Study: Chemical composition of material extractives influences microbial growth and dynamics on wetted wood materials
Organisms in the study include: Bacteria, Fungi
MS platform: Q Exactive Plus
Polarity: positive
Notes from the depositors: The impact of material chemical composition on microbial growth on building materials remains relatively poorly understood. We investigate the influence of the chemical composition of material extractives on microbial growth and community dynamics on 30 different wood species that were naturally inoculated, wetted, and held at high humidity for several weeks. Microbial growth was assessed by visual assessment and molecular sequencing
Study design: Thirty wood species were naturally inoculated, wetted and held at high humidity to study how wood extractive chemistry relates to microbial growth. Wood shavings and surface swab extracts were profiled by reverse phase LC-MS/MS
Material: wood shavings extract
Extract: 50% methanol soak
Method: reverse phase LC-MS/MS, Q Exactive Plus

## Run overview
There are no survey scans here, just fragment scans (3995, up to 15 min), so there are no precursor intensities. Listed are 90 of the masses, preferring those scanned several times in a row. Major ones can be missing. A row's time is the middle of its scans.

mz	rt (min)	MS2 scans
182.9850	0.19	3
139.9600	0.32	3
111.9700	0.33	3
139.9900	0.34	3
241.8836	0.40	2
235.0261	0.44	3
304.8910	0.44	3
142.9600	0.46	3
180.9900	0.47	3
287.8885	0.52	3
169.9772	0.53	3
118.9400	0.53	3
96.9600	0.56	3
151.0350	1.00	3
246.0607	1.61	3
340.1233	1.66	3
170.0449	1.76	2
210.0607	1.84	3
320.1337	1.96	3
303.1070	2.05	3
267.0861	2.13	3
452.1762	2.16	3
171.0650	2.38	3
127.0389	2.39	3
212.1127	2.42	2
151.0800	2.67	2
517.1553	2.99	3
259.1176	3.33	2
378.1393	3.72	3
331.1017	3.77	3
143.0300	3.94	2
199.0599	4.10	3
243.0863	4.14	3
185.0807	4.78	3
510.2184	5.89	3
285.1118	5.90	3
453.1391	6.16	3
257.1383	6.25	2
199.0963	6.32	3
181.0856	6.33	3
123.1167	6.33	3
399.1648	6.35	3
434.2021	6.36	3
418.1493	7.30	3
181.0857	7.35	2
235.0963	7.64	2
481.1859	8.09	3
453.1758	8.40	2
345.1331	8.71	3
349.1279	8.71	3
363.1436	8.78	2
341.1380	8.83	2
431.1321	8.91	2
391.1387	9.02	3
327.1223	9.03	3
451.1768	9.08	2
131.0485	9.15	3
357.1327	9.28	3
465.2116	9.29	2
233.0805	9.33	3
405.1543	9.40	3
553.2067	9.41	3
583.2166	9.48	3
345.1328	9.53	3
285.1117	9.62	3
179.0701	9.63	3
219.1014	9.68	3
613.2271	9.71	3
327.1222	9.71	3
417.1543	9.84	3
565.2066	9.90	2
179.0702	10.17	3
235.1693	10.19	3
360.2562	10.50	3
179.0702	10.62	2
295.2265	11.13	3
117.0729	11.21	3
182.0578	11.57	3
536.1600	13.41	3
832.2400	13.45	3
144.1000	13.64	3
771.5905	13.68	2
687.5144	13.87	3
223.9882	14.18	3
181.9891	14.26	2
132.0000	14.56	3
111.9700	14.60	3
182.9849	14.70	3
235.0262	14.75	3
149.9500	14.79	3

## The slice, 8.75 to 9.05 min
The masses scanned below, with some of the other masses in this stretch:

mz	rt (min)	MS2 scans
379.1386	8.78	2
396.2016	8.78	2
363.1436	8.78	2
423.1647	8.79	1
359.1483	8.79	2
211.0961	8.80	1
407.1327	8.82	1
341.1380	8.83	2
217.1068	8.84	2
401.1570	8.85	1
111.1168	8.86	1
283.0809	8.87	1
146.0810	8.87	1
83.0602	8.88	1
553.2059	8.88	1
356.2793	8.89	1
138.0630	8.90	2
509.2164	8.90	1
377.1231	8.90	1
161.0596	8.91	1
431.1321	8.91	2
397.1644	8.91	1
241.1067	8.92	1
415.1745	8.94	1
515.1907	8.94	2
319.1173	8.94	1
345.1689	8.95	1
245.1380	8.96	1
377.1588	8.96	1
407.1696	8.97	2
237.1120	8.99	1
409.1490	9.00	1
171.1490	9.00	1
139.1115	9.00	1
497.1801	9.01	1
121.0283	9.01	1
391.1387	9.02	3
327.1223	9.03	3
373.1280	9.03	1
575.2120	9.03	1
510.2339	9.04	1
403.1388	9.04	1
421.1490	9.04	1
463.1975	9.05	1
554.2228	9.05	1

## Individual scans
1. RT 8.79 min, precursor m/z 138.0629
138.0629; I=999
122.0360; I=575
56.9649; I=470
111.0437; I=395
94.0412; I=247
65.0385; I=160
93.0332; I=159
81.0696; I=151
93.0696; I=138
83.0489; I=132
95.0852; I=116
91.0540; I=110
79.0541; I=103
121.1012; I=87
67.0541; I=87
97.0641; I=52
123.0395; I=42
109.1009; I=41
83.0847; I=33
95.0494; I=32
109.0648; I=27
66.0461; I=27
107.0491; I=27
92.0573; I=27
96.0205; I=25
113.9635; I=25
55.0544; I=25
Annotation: Tentative composition C8H9O2+. The selected precursor is its M+1 isotope peak. Estimated probability 0.78.

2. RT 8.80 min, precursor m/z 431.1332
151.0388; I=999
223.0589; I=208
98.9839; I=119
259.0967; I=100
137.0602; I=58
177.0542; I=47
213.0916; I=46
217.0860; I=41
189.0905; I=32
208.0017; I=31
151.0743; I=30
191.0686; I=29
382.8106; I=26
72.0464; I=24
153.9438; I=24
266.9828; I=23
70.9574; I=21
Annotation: Tentative composition C22H23O9+. Estimated probability 0.79.
Annotated peaks: m/z 137.0602 C8H9O2+ | m/z 151.0388 C8H7O3+ | m/z 177.0542 C10H9O3+ | m/z 213.0916 C14H13O2+ | m/z 217.0860 C13H13O3+ | m/z 223.0589 C11H11O5+ | m/z 259.0967 C15H15O4+ loss of C7H8O5

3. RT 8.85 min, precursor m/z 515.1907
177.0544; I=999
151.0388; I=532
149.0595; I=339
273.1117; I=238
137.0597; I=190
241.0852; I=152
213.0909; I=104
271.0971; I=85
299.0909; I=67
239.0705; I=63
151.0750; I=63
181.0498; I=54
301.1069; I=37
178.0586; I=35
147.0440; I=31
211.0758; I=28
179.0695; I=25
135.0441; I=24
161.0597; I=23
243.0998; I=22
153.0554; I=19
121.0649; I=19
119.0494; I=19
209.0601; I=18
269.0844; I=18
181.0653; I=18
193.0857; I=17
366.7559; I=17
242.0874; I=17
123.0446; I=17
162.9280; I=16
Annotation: Likely formula C27H30O10 ([M+H]+, ion C27H31O10+). Estimated probability 0.80.
Annotated peaks: m/z 137.0597 C8H9O2+ | m/z 149.0595 C9H9O2+ | m/z 151.0388 C8H7O3+ | m/z 151.0750 C9H11O2+ | m/z 177.0544 C10H9O3+ | m/z 181.0498 C9H9O4+ | m/z 213.0909 C14H13O2+ | m/z 239.0705 C15H11O3+ | m/z 241.0852 C15H13O3+ | m/z 271.0971 C16H15O4+ | m/z 273.1117 C16H17O4+ | m/z 299.0909 C17H15O5+
Chance of each structure for C27H30O10 [M+H]+: 0.34 COc1cc(C(CO)C(=O)c2ccc(OC(CO)C(O)c3ccc(O)c(OC)c3)c(OC)c2)ccc1O | 0.66 not listed

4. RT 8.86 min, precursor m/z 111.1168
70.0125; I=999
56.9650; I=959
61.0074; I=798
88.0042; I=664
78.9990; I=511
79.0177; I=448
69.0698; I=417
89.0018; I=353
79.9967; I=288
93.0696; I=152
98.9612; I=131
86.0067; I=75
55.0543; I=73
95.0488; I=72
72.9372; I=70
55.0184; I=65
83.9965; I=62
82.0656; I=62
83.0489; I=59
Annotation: Tentative composition C8H15+. Possibly formed in the source. Some main peaks are unassigned, so the spectrum may be mixed.

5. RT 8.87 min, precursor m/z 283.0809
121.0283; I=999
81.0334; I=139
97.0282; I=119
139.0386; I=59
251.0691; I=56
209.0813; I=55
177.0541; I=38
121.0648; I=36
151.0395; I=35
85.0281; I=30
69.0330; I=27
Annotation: Composition C13H15O7+; not identified further. Estimated probability 1.00.
Annotated peaks: m/z 81.0334 C5H5O+ | m/z 97.0282 C5H5O2+ loss of C8H10O5 | m/z 121.0283 C7H5O2+ loss of C6H10O5 | m/z 139.0386 C7H7O3+ loss of C6H8O4 | m/z 209.0813 C11H13O4+ loss of C2H2O3

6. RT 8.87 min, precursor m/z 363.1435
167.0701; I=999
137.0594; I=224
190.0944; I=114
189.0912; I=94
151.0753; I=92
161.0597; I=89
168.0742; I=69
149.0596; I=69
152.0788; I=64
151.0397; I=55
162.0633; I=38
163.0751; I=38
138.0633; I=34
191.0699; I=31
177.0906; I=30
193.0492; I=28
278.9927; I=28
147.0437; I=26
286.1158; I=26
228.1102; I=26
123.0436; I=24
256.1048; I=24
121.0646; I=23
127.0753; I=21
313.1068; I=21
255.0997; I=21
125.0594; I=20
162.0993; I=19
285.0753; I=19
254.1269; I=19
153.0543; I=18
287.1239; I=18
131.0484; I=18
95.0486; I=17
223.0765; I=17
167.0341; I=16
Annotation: Likely formula C19H22O7 ([M+H]+, ion C19H23O7+). Estimated probability 0.98.
Annotated peaks: m/z 137.0594 C8H9O2+ | m/z 149.0596 C9H9O2+ | m/z 151.0397 C8H7O3+ | m/z 151.0753 C9H11O2+ | m/z 161.0597 C10H9O2+ | m/z 167.0701 C9H11O3+ loss of C10H12O4 | m/z 189.0912 C12H13O2+ loss of C7H10O5

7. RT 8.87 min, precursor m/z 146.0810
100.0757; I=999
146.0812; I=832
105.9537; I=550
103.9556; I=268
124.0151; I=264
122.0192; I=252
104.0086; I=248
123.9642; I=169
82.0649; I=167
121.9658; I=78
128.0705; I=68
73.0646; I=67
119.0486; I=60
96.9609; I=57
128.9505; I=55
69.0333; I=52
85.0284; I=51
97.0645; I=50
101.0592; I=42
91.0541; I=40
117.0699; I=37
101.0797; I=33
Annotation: Likely formula C6H11NO3 ([M+H]+, ion C6H12NO3+).

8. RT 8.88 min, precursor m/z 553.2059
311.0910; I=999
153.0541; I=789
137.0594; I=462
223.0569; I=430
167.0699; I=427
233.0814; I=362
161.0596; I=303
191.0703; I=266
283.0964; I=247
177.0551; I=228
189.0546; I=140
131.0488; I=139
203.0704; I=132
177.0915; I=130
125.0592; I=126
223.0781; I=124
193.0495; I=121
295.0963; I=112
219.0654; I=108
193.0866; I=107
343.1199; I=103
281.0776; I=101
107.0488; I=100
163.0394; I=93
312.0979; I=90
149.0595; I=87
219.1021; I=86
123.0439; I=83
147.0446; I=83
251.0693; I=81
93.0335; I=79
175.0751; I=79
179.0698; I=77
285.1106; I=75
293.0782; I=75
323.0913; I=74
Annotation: Tentative composition C30H33O10+. Estimated probability 0.59.
Annotated peaks: m/z 93.0335 C6H5O+ | m/z 107.0488 C7H7O+ | m/z 123.0439 C7H7O2+ | m/z 125.0592 C7H9O2+ | m/z 131.0488 C9H7O+ | m/z 137.0594 C8H9O2+ | m/z 147.0446 C9H7O2+ | m/z 149.0595 C9H9O2+ | m/z 153.0541 C8H9O3+ | m/z 161.0596 C10H9O2+ | m/z 163.0394 C9H7O3+ | m/z 167.0699 C9H11O3+ | m/z 175.0751 C11H11O2+ | m/z 177.0551 C10H9O3+ | m/z 177.0915 C11H13O2+ | m/z 179.0698 C10H11O3+ | m/z 189.0546 C11H9O3+ | m/z 191.0703 C11H11O3+ | m/z 193.0495 C10H9O4+ | m/z 193.0866 C11H13O3+ | m/z 203.0704 C12H11O3+ | m/z 219.0654 C12H11O4+ | m/z 219.1021 C13H15O3+ | m/z 233.0814 C13H13O4+ | m/z 251.0693 C16H11O3+ | m/z 283.0964 C17H15O4+ | m/z 285.1106 C17H17O4+ | m/z 295.0963 C18H15O4+ | m/z 311.0910 C18H15O5+ | m/z 323.0913 C19H15O5+

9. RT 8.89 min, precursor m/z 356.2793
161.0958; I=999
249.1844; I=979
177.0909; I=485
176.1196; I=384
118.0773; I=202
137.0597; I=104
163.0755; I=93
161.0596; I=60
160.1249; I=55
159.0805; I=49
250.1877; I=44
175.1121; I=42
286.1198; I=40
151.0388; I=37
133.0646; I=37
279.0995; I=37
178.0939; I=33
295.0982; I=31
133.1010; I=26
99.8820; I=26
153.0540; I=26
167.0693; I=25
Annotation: Tentatively 1,4-bis(2-tert-butylperoxypropan-2-yl)benzene, CC(C)(C)OOC(C)(C)c1ccc(C(C)(C)OOC(C)(C)C)cc1 (C20H34O4, [M+NH4]+). Estimated probability 0.56.
Annotated peaks: m/z 118.0773 C9H10+• | m/z 137.0597 C8H9O2+ | m/z 159.0805 C11H11O+ | m/z 161.0596 C10H9O2+ | m/z 161.0958 C11H13O+ | m/z 163.0755 C10H11O2+ | m/z 175.1121 C12H15O+ | m/z 176.1196 C12H16O+• | m/z 177.0909 C11H13O2+
Chance of each structure for C20H34O4 [M+NH4]+: 0.56 1,4-bis(2-tert-butylperoxypropan-2-yl)benzene, CC(C)(C)OOC(C)(C)c1ccc(C(C)(C)OOC(C)(C)C)cc1 | 0.44 not listed

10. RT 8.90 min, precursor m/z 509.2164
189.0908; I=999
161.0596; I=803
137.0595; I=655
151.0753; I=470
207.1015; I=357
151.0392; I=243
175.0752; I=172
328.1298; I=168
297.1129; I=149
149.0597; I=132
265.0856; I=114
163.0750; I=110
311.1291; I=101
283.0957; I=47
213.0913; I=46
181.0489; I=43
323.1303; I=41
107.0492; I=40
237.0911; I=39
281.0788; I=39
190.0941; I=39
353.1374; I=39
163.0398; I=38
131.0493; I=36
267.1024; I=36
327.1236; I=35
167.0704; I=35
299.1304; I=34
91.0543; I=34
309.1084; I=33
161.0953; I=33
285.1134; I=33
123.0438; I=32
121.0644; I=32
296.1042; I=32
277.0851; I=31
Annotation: Composition C29H33O8+; not identified further. Estimated probability 0.94.
Annotated peaks: m/z 107.0492 C7H7O+ | m/z 137.0595 C8H9O2+ | m/z 149.0597 C9H9O2+ | m/z 151.0392 C8H7O3+ | m/z 151.0753 C9H11O2+ | m/z 161.0596 C10H9O2+ | m/z 163.0750 C10H11O2+ | m/z 175.0752 C11H11O2+ | m/z 181.0489 C9H9O4+ | m/z 189.0908 C12H13O2+ | m/z 207.1015 C12H15O3+ | m/z 213.0913 C14H13O2+ | m/z 265.0856 C17H13O3+ | m/z 283.0957 C17H15O4+ | m/z 297.1129 C18H17O4+ | m/z 311.1291 C19H19O4+ loss of C10H14O4 | m/z 328.1298 C19H20O5+•

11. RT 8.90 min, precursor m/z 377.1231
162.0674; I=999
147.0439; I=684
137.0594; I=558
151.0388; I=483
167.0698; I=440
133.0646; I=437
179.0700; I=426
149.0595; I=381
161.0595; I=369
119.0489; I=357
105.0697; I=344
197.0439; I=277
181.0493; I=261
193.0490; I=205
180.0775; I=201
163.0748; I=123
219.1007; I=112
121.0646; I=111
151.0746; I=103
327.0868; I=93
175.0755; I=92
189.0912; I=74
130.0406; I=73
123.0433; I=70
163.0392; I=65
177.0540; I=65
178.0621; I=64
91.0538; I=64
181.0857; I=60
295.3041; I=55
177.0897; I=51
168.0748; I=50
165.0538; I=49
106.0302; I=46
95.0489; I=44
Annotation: Likely formula C19H20O8 ([M+H]+, ion C19H21O8+). Estimated probability 0.77.
Annotated peaks: m/z 91.0538 C7H7+ | m/z 95.0489 C6H7O+ | m/z 105.0697 C8H9+ | m/z 119.0489 C8H7O+ | m/z 121.0646 C8H9O+ | m/z 123.0433 C7H7O2+ | m/z 133.0646 C9H9O+ | m/z 137.0594 C8H9O2+ | m/z 147.0439 C9H7O2+ | m/z 149.0595 C9H9O2+ | m/z 151.0388 C8H7O3+ | m/z 151.0746 C9H11O2+ | m/z 161.0595 C10H9O2+ | m/z 162.0674 C10H10O2+• | m/z 163.0392 C9H7O3+ | m/z 163.0748 C10H11O2+ | m/z 165.0538 C9H9O3+ | m/z 167.0698 C9H11O3+ | m/z 175.0755 C11H11O2+ | m/z 177.0540 C10H9O3+ | m/z 179.0700 C10H11O3+ loss of C9H10O5 | m/z 180.0775 C10H12O3+• | m/z 181.0493 C9H9O4+ loss of C10H12O4 | m/z 181.0857 C10H13O3+ loss of C9H8O5 | m/z 189.0912 C12H13O2+ loss of C7H8O6 | m/z 193.0490 C10H9O4+ loss of C9H12O4 | m/z 197.0439 C9H9O5+ loss of C10H12O3 | m/z 219.1007 C13H15O3+ loss of C6H6O5 | m/z 327.0868 C18H15O6+
Chance of each structure: 0.14 COC(=O)c1cc(OC)c2c(c1)OC(c1ccc(O)c(OC)c1)C(CO)O2 as [M+H]+ | 0.04 COc1cc(C(O)C(CO)Oc2c(OC)cc(C(=O)O)cc2OC)ccc1O as [M+H-H2O]+ | 0.82 not listed

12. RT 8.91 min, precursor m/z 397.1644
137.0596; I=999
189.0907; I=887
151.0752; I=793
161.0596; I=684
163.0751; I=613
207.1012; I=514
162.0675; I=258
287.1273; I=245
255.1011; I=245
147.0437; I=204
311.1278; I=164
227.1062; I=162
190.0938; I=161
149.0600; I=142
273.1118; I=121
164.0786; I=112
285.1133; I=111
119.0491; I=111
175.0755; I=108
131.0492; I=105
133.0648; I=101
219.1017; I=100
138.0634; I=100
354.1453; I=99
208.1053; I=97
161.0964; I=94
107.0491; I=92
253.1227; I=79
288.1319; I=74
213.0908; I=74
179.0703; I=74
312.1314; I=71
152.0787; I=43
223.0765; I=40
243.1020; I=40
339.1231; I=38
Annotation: Composition C23H25O6+; not identified further. This ion alone may not settle the call. Estimated probability 0.96.
Annotated peaks: m/z 107.0491 C7H7O+ | m/z 119.0491 C8H7O+ | m/z 131.0492 C9H7O+ | m/z 133.0648 C9H9O+ | m/z 137.0596 C8H9O2+ | m/z 147.0437 C9H7O2+ | m/z 149.0600 C9H9O2+ | m/z 151.0752 C9H11O2+ | m/z 161.0596 C10H9O2+ | m/z 161.0964 C11H13O+ | m/z 162.0675 C10H10O2+• | m/z 163.0751 C10H11O2+ | m/z 175.0755 C11H11O2+ | m/z 179.0703 C10H11O3+ | m/z 189.0907 C12H13O2+ | m/z 207.1012 C12H15O3+ loss of C11H10O3 | m/z 213.0908 C14H13O2+ loss of C9H12O4 | m/z 219.1017 C13H15O3+ loss of C10H10O3 | m/z 227.1062 C15H15O2+ loss of C8H10O4 | m/z 253.1227 C17H17O2+ loss of C6H8O4 | m/z 255.1011 C16H15O3+ loss of C7H10O3 | m/z 273.1118 C16H17O4+ loss of C7H8O2 | m/z 285.1133 C17H17O4+ loss of C6H8O2 | m/z 287.1273 C17H19O4+ loss of C6H6O2 | m/z 311.1278 C19H19O4+ loss of C4H6O2

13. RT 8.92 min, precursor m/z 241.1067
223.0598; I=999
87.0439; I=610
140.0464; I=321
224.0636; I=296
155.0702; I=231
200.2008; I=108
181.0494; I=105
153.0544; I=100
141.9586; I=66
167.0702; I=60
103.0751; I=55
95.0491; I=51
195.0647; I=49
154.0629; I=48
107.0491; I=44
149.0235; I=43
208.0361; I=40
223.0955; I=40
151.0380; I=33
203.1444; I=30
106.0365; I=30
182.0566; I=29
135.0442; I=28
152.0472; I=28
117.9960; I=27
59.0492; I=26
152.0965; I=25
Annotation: Likely formula C12H16O5 ([M+H]+, ion C12H17O5+). Some main peaks are unassigned, so the spectrum may be mixed.

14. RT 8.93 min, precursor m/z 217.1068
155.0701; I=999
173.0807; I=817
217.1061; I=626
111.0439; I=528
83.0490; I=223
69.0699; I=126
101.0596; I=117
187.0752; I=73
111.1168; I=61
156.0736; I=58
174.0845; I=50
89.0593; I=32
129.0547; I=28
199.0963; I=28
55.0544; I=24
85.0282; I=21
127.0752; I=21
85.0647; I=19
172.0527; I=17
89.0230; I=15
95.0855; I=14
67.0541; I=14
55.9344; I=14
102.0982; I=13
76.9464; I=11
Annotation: Tentatively Lactone G (AA-DEG), O=C1CCCCC(=O)OCCOCCO1 (C10H16O5, [M+H]+). Estimated probability 0.61.
Annotated peaks: m/z 69.0699 C5H9+ loss of C5H8O5 | m/z 83.0490 C5H7O+ loss of C5H10O4 | m/z 101.0596 C5H9O2+ loss of C5H8O3 | m/z 111.0439 C6H7O2+ loss of C4H10O3 | m/z 111.1168 C8H15+ loss of C2H2O5 | m/z 155.0701 C8H11O3+ loss of C2H6O2 | m/z 173.0807 C8H13O4+ loss of C2H4O | m/z 217.1061 C10H17O5+ precursor
Chance of each structure for C10H16O5 [M+H]+: 0.61 Lactone G (AA-DEG), O=C1CCCCC(=O)OCCOCCO1 | 0.39 not listed

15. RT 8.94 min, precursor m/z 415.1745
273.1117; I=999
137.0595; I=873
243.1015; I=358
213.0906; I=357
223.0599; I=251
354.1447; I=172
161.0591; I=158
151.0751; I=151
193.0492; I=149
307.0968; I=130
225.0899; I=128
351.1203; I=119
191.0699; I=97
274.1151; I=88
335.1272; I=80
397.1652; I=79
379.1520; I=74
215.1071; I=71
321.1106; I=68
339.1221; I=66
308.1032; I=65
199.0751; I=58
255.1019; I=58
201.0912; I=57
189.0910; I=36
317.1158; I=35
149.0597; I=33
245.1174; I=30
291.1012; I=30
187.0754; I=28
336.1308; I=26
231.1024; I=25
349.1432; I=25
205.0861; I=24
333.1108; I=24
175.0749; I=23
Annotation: Composition C23H27O7+; not identified further. Estimated probability 0.99.
Annotated peaks: m/z 137.0595 C8H9O2+ | m/z 151.0751 C9H11O2+ | m/z 161.0591 C10H9O2+ | m/z 191.0699 C11H11O3+ | m/z 193.0492 C10H9O4+ | m/z 199.0751 C13H11O2+ | m/z 201.0912 C13H13O2+ | m/z 213.0906 C14H13O2+ | m/z 215.1071 C14H15O2+ | m/z 223.0599 C11H11O5+ loss of C12H16O2 | m/z 225.0899 C15H13O2+ loss of C8H14O5 | m/z 243.1015 C15H15O3+ loss of C8H12O4 | m/z 255.1019 C16H15O3+ loss of C7H12O4 | m/z 273.1117 C16H17O4+ loss of C7H10O3 | m/z 321.1106 C20H17O4+ | m/z 335.1272 C21H19O4+ | m/z 339.1221 C20H19O5+ loss of C3H8O2 | m/z 351.1203 C21H19O5+ | m/z 354.1447 C21H22O5+• | m/z 379.1520 C23H23O5+ loss of 2 H2O | m/z 397.1652 C23H25O6+ loss of H2O

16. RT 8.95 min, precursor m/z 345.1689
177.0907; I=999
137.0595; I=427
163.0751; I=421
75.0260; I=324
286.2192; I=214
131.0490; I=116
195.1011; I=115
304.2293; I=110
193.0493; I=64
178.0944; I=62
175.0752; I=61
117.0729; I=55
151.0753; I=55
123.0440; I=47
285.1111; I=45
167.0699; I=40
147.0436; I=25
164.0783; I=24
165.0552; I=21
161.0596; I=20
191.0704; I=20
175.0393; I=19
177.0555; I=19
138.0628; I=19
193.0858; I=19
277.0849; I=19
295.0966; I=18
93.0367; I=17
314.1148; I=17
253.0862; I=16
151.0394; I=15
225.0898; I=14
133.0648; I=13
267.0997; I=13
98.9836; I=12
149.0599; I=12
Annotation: Likely formula C20H24O5 ([M+H]+, ion C20H25O5+). Estimated probability 0.81.
Annotated peaks: m/z 123.0440 C7H7O2+ | m/z 131.0490 C9H7O+ | m/z 137.0595 C8H9O2+ | m/z 151.0753 C9H11O2+ loss of C11H14O3 | m/z 163.0751 C10H11O2+ loss of C10H14O3 | m/z 167.0699 C9H11O3+ loss of C11H14O2 | m/z 175.0752 C11H11O2+ loss of C9H14O3 | m/z 177.0907 C11H13O2+ loss of C9H12O3 | m/z 193.0493 C10H9O4+ loss of C10H16O | m/z 195.1011 C11H15O3+ loss of C9H10O2 | m/z 285.1111 C17H17O4+ loss of C3H8O
Chance of each structure for C20H24O5 [M+H]+: 0.12 COc1cc(C2CCc3cc(CCCO)cc(OC)c3O2)ccc1O (in silico) | 0.04 COc1cc(C2Oc3c(OC)cc(CCCO)cc3C2C)ccc1O | 0.84 not listed

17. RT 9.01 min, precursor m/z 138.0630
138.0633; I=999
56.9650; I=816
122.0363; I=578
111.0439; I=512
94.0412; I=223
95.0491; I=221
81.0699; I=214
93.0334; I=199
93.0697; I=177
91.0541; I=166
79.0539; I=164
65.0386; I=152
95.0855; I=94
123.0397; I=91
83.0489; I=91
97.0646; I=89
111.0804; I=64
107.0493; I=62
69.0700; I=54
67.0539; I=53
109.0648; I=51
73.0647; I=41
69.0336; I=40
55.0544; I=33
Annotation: Tentative composition C8H9O2+. The selected precursor is its M+1 isotope peak. Estimated probability 0.89.

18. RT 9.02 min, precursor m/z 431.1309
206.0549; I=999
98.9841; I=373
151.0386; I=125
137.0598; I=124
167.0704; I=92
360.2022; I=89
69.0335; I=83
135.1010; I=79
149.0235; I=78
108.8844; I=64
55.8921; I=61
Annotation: Tentative composition C20H24NaO9+. Estimated probability 0.74.
Annotated peaks: m/z 69.0335 C4H5O+ | m/z 135.1010 C6H15O3+ | m/z 137.0598 C8H9O2+ | m/z 149.0235 C8H5O3+ | m/z 151.0386 C8H7O3+ | m/z 167.0704 C9H11O3+ | m/z 206.0549 C9H11NaO4+•

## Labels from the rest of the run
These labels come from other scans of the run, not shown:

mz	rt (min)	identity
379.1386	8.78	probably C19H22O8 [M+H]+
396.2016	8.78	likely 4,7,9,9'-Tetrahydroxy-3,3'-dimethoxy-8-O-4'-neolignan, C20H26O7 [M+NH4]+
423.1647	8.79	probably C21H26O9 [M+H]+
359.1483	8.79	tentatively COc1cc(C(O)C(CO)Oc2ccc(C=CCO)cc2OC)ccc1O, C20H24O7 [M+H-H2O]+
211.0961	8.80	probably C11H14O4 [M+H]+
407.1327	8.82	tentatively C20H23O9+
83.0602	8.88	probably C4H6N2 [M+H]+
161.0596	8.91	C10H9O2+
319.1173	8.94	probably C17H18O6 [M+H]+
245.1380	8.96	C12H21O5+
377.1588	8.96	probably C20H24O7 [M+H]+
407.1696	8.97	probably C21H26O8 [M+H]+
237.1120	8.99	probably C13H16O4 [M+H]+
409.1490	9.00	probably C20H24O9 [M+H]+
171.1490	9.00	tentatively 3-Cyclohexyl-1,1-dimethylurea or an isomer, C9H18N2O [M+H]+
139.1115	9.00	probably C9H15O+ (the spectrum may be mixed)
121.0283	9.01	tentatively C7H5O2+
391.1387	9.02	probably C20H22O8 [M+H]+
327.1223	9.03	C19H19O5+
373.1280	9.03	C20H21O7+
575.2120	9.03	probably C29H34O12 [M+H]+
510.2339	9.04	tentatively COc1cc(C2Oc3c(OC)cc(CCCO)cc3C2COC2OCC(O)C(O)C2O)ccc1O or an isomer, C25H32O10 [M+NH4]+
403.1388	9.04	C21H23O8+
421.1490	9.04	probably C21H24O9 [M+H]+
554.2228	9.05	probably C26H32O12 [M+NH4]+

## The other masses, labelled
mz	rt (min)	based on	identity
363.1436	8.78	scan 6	probably C19H22O7 [M+H]+
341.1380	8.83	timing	probably [M+H-2H2O]+ of the molecule that gives 359.1483 (tentatively COc1cc(C(O)C(CO)Oc2ccc(C=CCO)cc2OC)ccc1O)
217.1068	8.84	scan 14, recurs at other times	tentatively Lactone G (AA-DEG), C10H16O5 [M+H]+, usually a lab contaminant (perhaps background, or a peak's tail)
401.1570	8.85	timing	probably [M+Na]+ of the molecule that gives 396.2016 (C20H26O7)
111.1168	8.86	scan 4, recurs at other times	tentatively C8H15+ (the spectrum may be mixed) (perhaps background, or a peak's tail)
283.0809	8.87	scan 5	C13H15O7+
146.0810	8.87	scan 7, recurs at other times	probably C6H11NO3 [M+H]+ (perhaps background, or a peak's tail)
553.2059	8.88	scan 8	tentatively C30H33O10+
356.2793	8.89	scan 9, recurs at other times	tentatively 1,4-bis(2-tert-butylperoxypropan-2-yl)benzene, C20H34O4 [M+NH4]+, usually a lab contaminant (perhaps background, or a peak's tail)
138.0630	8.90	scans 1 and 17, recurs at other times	perhaps an isotope peak of C8H9O2+ (perhaps background, or a peak's tail)
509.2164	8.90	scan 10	C29H33O8+
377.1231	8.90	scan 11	probably C19H20O8 [M+H]+
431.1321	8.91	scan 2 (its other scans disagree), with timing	tentatively C22H23O9+, though it may just be [M+Na]+ of the molecule that gives 409.1490 (C20H24O9)
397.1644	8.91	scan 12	probably C23H25O6+
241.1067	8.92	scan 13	probably C12H16O5 [M+H]+ (the spectrum may be mixed)
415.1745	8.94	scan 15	C23H27O7+
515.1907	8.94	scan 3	probably C27H30O10 [M+H]+
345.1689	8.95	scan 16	probably C20H24O5 [M+H]+
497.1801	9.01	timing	probably [M+H-H2O]+ of the molecule that gives 515.1907 (C27H30O10)
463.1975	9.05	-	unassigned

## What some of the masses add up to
- At 8.78 min, 2 masses probably come from one molecule, likely 4,7,9,9'-Tetrahydroxy-3,3'-dimethoxy-8-O-4'-neolignan (C20H26O7): 396.2016 [M+NH4]+ and 401.1570 [M+Na]+.
- At 8.79 min, 2 masses probably come from one molecule, tentatively COc1cc(C(O)C(CO)Oc2ccc(C=CCO)cc2OC)ccc1O (C20H24O7): 359.1483 [M+H-H2O]+ and 341.1380 [M+H-2H2O]+.
- At 8.94 min, 2 masses probably come from one molecule, C27H30O10: 515.1907 [M+H]+ and 497.1801 [M+H-H2O]+.